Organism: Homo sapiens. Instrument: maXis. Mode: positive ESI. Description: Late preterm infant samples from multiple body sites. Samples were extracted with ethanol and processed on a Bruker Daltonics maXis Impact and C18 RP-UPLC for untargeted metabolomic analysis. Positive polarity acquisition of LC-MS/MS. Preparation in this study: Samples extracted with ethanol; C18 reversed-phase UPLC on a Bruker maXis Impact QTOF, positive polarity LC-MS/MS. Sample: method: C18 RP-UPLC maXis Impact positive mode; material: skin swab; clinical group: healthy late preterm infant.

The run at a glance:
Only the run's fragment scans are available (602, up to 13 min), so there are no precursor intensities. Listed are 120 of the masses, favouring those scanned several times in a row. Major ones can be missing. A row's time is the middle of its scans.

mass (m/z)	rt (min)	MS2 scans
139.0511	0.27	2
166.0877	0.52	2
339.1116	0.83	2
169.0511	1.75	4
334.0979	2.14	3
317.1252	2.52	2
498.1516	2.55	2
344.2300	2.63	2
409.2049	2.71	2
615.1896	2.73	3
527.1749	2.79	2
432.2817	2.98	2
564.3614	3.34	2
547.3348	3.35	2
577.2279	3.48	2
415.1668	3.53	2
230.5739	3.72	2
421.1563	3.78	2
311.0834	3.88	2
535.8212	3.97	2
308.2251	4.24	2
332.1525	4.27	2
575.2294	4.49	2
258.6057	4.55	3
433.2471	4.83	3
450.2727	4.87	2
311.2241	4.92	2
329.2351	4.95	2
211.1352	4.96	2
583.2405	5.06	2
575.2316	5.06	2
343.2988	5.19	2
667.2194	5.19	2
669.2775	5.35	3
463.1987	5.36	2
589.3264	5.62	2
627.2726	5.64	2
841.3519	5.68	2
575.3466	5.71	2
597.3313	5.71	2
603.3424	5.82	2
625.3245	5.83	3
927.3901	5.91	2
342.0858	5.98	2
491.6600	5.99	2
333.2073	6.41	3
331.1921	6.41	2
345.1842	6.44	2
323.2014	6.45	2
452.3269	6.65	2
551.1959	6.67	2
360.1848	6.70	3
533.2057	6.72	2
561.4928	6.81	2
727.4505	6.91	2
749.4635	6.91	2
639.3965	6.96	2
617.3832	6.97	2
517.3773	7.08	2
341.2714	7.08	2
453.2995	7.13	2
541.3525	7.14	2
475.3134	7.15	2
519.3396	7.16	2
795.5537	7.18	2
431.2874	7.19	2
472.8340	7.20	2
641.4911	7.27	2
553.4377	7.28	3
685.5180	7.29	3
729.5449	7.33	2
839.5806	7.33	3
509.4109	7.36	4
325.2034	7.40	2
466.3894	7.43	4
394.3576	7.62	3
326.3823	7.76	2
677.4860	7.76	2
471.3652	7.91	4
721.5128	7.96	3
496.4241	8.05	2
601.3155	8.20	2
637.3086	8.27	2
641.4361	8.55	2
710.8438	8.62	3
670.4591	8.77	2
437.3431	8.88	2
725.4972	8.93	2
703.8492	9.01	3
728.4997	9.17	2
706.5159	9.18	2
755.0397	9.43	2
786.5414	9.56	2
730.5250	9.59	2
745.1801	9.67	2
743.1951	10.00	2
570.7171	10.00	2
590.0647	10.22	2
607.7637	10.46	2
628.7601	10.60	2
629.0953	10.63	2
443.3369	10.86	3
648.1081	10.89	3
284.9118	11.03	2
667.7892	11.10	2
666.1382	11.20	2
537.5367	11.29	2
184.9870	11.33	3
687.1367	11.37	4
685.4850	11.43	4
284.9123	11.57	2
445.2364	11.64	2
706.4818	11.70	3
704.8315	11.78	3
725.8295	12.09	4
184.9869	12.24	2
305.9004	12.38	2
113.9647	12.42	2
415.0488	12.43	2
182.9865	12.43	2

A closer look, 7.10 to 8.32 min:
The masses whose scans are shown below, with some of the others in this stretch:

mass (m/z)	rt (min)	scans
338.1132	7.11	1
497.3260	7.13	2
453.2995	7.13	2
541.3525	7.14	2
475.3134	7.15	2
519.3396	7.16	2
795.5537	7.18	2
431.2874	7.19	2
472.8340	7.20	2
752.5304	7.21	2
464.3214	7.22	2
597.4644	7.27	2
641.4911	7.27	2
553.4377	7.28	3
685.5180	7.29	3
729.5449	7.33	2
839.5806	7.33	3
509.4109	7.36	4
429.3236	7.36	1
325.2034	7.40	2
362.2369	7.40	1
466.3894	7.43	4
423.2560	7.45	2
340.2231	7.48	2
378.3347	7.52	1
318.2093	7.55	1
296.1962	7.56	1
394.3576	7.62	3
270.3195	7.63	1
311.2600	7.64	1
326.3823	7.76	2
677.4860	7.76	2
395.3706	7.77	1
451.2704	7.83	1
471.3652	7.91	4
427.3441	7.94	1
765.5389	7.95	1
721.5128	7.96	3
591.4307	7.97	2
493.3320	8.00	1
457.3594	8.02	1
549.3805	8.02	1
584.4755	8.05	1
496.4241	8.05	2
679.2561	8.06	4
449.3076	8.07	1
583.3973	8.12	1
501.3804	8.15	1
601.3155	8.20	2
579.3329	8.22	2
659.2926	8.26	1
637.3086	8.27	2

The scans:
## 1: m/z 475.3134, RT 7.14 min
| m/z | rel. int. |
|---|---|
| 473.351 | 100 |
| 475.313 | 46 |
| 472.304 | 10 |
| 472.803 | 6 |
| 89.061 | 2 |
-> Best ion formula, uncertain: C27H43N2O5+. The call may need more than this one scan. Much of the strong signal is not assigned to this ion.

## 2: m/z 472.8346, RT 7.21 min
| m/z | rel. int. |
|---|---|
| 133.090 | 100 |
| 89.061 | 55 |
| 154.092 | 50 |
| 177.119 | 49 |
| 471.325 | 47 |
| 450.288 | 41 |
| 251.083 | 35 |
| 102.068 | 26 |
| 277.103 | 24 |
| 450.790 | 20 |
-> Low-mass fragments fit 89.061 C4H9O2+.

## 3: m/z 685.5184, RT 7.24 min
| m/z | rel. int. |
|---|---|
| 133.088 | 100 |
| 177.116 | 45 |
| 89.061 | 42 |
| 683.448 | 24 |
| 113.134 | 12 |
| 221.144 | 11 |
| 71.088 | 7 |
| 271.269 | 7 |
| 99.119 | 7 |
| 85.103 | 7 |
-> Best ion formula, uncertain: C35H73O12+. This scan alone may not settle the call. Much of the strong signal is not assigned to this ion.

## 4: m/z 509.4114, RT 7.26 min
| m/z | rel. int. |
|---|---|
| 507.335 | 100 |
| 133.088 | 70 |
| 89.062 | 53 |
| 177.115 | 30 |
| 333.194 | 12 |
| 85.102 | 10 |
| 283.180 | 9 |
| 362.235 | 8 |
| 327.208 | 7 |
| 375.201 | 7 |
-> Best ion formula, uncertain: C27H57O8+. This scan alone may not settle the call. Much of the strong signal is not assigned to this ion.

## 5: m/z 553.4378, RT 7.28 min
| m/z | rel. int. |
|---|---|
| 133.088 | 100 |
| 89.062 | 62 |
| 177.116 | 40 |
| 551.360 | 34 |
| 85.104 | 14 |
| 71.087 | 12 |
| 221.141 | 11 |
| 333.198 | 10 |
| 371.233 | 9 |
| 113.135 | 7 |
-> Best ion formula, uncertain: C29H61O9+. This scan alone may not settle the call. Much of the strong signal is not assigned to this ion.

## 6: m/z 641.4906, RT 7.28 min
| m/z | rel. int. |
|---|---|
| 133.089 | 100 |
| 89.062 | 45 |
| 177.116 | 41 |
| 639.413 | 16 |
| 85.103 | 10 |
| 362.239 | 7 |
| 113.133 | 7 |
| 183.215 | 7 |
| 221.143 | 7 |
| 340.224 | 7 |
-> Low-mass fragments fit 113.133 C8H17+, 85.103 C6H13+.

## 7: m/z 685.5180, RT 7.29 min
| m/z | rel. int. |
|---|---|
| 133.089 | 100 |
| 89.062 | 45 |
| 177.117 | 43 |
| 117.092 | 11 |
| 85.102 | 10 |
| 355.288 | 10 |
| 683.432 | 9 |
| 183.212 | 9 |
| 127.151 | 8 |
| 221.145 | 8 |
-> Best ion formula, uncertain: C35H73O12+. This scan alone may not settle the call. Much of the strong signal is not assigned to this ion.

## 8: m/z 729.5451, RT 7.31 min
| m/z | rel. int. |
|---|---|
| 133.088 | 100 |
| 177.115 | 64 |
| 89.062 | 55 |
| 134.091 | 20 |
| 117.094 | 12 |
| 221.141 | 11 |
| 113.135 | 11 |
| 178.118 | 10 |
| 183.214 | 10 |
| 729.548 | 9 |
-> Best ion formula, uncertain: C37H77O13+. Another ion of the same compound would help confirm this. Much of the strong signal is not assigned to this ion.

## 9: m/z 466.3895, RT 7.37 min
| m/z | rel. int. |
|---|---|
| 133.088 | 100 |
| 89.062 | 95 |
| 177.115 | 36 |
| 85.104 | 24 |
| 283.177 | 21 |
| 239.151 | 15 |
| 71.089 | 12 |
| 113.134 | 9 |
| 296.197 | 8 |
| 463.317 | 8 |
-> Low-mass fragments fit 113.134 C8H17+, 89.062 C4H9O2+.

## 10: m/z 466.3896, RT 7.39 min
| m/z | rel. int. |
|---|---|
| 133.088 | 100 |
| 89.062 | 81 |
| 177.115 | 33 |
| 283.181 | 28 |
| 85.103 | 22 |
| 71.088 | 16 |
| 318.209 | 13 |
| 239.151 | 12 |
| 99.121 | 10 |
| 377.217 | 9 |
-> Low-mass fragments fit 85.103 C6H13+.

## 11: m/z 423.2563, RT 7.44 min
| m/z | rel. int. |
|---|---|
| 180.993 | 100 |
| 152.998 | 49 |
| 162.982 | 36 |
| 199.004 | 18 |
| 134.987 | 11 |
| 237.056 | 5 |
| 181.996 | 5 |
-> Best ion formula, uncertain: C20H40O7P+. This scan alone may not settle the call. Much of the strong signal is not assigned to this ion.

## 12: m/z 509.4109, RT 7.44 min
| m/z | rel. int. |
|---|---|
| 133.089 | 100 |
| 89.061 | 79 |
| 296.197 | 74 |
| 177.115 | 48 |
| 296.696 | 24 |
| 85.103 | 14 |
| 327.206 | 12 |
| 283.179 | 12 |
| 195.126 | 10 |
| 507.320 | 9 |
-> Best ion formula, uncertain: C27H57O8+. This scan alone may not settle the call. Much of the strong signal is not assigned to this ion.

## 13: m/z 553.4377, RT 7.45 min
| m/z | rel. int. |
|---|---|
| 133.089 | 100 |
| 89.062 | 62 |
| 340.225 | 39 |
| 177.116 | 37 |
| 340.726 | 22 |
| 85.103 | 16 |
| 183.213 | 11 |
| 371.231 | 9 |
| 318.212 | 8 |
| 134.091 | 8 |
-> Best ion formula, uncertain: C29H61O9+. This scan alone may not settle the call. Much of the strong signal is not assigned to this ion.

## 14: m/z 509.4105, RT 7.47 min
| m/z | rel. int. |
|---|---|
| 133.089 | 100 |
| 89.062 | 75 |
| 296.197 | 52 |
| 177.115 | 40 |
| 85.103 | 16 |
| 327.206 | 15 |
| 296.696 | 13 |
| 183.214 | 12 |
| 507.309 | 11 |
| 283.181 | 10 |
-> Best ion formula, uncertain: C27H57O8+. This scan alone may not settle the call. Much of the strong signal is not assigned to this ion.

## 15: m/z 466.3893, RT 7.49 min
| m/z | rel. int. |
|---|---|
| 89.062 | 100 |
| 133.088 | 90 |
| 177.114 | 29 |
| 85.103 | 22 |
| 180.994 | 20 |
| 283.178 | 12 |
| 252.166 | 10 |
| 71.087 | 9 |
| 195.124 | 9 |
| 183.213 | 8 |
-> Low-mass fragments fit 89.062 C4H9O2+, 85.103 C6H13+, 71.087 C5H11+.

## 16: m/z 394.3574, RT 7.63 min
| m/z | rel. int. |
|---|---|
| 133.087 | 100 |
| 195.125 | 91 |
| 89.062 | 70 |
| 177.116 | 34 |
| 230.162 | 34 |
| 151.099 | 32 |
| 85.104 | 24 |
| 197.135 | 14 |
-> Composition C21H48NO5+; not identified further. This scan alone may not settle the call.

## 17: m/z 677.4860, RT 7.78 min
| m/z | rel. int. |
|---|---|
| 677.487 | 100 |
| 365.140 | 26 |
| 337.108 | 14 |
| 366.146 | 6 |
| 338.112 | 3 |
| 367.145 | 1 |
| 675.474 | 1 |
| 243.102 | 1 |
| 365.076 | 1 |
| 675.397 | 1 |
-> Best ion formula, uncertain: C34H70NaO11+. Another ion of the same compound would help confirm this.

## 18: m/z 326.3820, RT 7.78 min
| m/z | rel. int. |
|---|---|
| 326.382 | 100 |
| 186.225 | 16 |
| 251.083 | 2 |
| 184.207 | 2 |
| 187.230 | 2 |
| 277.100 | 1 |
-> Composition C22H48N+; not identified further. This scan alone may not settle the call.

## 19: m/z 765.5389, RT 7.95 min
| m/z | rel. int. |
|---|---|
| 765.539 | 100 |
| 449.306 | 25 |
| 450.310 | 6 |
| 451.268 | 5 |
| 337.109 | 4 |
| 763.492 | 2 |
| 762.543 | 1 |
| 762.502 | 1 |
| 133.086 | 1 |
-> Best ion formula, uncertain: C42H79NaO8P+. Another ion of the same compound would help confirm this. (p = 0.75)

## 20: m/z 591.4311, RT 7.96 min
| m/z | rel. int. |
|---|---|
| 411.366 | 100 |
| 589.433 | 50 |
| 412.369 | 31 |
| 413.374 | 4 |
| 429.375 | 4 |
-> C35H59O7+; most likely C35H58O7 as [M+H]+. No structure assigned. This scan alone may not settle the call. (p = 0.82).
Annotated peaks:
- 411.366: C29H47O+
Candidates for C35H58O7 [M+H]+, with the chance of each:
- CCC(CCC(C)C1CCC2C3C(=O)C=C4CC(OC5OC(CO)C(O)C(O)C5O)CCC4(C)C3CCC12C)C(C)C, p=0.38
- other, p=0.62

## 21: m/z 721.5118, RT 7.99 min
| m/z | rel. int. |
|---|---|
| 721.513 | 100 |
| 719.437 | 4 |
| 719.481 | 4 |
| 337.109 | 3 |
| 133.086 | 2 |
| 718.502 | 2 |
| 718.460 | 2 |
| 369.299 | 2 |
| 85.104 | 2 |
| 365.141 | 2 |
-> Best ion formula, uncertain: C36H74NaO12+. Another ion of the same compound would help confirm this.

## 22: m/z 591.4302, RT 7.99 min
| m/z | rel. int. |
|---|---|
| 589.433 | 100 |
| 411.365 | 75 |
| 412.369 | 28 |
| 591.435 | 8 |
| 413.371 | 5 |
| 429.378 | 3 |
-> Best ion formula, uncertain: C35H59O7+. This scan alone may not settle the call. (p = 0.69).
Annotated peaks:
- 411.365: C29H47O+
Candidates for C35H58O7 [M+H]+, with the chance of each:
- CCC(CCC(C)C1CCC2C3C(=O)C=C4CC(OC5OC(CO)C(O)C(O)C5O)CCC4(C)C3CCC12C)C(C)C, p=0.18
- other, p=0.82

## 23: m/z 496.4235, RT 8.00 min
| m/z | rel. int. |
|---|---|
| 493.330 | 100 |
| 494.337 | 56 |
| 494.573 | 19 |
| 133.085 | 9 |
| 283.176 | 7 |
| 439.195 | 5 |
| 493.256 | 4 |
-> Best ion formula, uncertain: C26H58NO7+. This scan alone may not settle the call. Much of the strong signal is not assigned to this ion.

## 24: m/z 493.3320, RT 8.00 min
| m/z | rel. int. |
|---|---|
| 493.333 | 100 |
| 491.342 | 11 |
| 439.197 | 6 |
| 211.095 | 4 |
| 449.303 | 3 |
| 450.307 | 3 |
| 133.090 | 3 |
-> Best ion formula, uncertain: C30H46NaO4+. Another ion of the same compound would help confirm this.

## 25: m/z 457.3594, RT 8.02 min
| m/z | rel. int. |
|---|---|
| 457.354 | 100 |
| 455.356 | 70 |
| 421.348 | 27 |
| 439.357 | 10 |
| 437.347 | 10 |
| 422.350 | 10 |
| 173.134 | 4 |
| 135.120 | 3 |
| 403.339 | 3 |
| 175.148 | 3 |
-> Best ion formula, uncertain: C30H47O3+. The selected precursor is its M+2 isotope peak. (p = 0.81)

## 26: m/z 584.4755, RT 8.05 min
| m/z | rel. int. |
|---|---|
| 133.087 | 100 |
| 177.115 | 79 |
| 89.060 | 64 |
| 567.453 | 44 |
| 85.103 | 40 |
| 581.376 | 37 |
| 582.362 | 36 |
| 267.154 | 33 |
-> Best ion formula, uncertain: C30H66NO9+. This scan alone may not settle the call. (p = 0.70).
Annotated peaks:
- 567.453: C30H63O9+ loss of NH3
- 133.087: C6H13O3+
- 89.060: C4H9O2+
- 85.103: C6H13+

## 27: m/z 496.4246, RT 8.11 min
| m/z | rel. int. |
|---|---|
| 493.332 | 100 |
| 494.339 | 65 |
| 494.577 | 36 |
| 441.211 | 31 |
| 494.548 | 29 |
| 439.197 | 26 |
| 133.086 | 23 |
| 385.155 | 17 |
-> Best ion formula, uncertain: C26H58NO7+. This scan alone may not settle the call. Much of the strong signal is not assigned to this ion.

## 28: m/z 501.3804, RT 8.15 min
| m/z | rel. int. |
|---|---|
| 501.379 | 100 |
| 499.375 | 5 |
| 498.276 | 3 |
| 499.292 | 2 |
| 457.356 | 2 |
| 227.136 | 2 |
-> Best ion formula, uncertain: C26H54NaO7+. Another ion of the same compound would help confirm this.

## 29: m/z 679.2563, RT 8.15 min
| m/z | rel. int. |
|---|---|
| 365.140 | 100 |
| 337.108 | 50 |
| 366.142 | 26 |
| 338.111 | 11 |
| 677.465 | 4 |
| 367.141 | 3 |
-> Ranked ion formulas (unconfirmed): C40H39O10+ 0.17.

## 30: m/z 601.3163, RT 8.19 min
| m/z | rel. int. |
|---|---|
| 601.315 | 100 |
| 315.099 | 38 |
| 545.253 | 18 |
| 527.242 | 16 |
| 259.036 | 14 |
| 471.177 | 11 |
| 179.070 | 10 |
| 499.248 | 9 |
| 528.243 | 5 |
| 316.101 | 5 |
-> C28H51NaO10P+; most likely C28H51O10P as [M+Na]+. No structure assigned. This scan alone may not settle the call. (p = 0.74).
Annotated peaks:
- 601.315: precursor
- 545.253: C24H43NaO10P+ loss of C4H8
- 527.242: C24H41NaO9P+ loss of C4H10O
- 471.177: C20H33NaO9P+
- 179.070: C10H11O3+

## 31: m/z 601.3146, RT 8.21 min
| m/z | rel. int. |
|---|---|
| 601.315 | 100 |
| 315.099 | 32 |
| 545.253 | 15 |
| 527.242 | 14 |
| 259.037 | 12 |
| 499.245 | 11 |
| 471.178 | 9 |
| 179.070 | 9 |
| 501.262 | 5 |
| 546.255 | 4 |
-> C28H51NaO10P+; most likely C28H51O10P as [M+Na]+. No structure assigned. This scan alone may not settle the call. (p = 0.74).
Annotated peaks:
- 601.315: precursor
- 545.253: C24H43NaO10P+ loss of C4H8
- 527.242: C24H41NaO9P+ loss of C4H10O
- 471.178: C20H33NaO9P+

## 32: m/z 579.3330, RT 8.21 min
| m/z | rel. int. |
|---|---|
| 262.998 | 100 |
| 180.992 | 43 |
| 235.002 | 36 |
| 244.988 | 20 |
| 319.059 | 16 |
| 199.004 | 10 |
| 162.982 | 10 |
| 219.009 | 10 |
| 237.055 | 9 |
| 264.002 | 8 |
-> Comes out with scan 30, and together they fit one molecule, C28H51O10P, as [M+Na]+ there and [M+H]+ here. The ion is then C28H52O10P+.

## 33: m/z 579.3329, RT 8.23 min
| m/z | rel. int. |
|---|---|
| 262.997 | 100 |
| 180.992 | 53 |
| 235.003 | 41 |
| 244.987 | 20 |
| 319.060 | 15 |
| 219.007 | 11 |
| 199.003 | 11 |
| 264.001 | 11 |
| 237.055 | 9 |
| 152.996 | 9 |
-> Elutes with scan 30, and together they fit one molecule, C28H51O10P, as [M+Na]+ there and [M+H]+ here. The ion is then C28H52O10P+.

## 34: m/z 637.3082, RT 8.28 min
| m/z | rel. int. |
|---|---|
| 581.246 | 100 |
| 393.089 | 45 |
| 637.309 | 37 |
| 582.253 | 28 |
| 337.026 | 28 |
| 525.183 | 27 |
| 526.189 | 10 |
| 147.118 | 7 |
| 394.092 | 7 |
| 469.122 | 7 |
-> Ranked ion formulas (unconfirmed): C29H49O15+ 0.26. Precursor loses C4H8 to 581.246.

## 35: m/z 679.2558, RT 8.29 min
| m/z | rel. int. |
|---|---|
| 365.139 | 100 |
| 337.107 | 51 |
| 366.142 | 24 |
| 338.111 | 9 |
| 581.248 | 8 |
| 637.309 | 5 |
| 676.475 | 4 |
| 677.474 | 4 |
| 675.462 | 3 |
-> Ranked ion formulas (unconfirmed): C33H43O15+ 0.19; C31H44NaO15+ 0.09.

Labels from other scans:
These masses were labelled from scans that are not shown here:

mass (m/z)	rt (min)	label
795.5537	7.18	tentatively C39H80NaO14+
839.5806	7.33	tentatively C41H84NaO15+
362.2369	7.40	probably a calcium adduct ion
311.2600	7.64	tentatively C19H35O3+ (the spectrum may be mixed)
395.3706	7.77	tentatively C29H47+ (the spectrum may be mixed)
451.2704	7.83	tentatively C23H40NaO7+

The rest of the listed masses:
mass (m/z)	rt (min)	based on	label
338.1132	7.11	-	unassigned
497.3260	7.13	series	probably an ethoxylated polymer, one of a series 44.026 Da apart in neutral mass
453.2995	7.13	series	probably an ethoxylated polymer, one of a series 44.026 Da apart in neutral mass
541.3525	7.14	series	probably an ethoxylated polymer, one of a series 44.026 Da apart in neutral mass
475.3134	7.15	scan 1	tentatively C27H43N2O5+ (the spectrum may be mixed)
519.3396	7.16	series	probably an ethoxylated polymer, one of a series 44.026 Da apart in neutral mass
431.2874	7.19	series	probably an ethoxylated polymer, one of a series 44.026 Da apart in neutral mass
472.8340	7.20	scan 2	unassigned
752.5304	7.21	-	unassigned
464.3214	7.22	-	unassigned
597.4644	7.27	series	probably an ethoxylated polymer, one of a series 44.026 Da apart in neutral mass
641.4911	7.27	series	probably an ethoxylated polymer, one of a series 44.026 Da apart in neutral mass
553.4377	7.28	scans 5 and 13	tentatively C29H61O9+ (the spectrum may be mixed), in a PEG-type series, so probably a contaminant
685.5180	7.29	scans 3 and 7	tentatively C35H73O12+ (the spectrum may be mixed), in a PEG-type series, so probably a contaminant
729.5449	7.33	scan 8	tentatively C37H77O13+ (the spectrum may be mixed), in a PEG-type series, so probably a contaminant
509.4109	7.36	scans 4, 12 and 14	tentatively C27H57O8+ (the spectrum may be mixed), in a PEG-type series, so probably a contaminant
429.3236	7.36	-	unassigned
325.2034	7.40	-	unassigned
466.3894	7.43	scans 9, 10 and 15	unassigned
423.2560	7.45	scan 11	tentatively C20H40O7P+ (the spectrum may be mixed)
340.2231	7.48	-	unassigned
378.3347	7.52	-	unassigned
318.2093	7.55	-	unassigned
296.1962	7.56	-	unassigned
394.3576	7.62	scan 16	probably C21H48NO5+
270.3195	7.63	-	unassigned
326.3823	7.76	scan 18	probably C22H48N+
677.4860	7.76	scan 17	tentatively C34H70NaO11+
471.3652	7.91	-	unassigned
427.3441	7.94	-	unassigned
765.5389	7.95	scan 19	tentatively C42H79NaO8P+
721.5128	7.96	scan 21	tentatively C36H74NaO12+
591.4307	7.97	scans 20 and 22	probably C35H58O7 [M+H]+
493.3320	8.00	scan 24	tentatively C30H46NaO4+
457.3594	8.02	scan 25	perhaps an isotope peak of C30H47O3+
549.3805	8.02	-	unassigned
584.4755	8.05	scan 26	tentatively C30H66NO9+
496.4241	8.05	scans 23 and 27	tentatively C26H58NO7+ (the spectrum may be mixed)
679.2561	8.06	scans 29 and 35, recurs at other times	unassigned (perhaps background, or a peak's tail)
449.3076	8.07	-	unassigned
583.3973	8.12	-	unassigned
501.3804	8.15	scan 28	tentatively C26H54NaO7+
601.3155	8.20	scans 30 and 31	probably C28H51O10P [M+Na]+
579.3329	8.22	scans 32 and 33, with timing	probably [M+H]+ of the molecule that gives 601.3155 (C28H51O10P)
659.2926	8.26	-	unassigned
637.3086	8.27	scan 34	unassigned

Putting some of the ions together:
- At 8.20 min, 2 masses probably come from one molecule, C28H51O10P: 601.3155 [M+Na]+ and 579.3329 [M+H]+.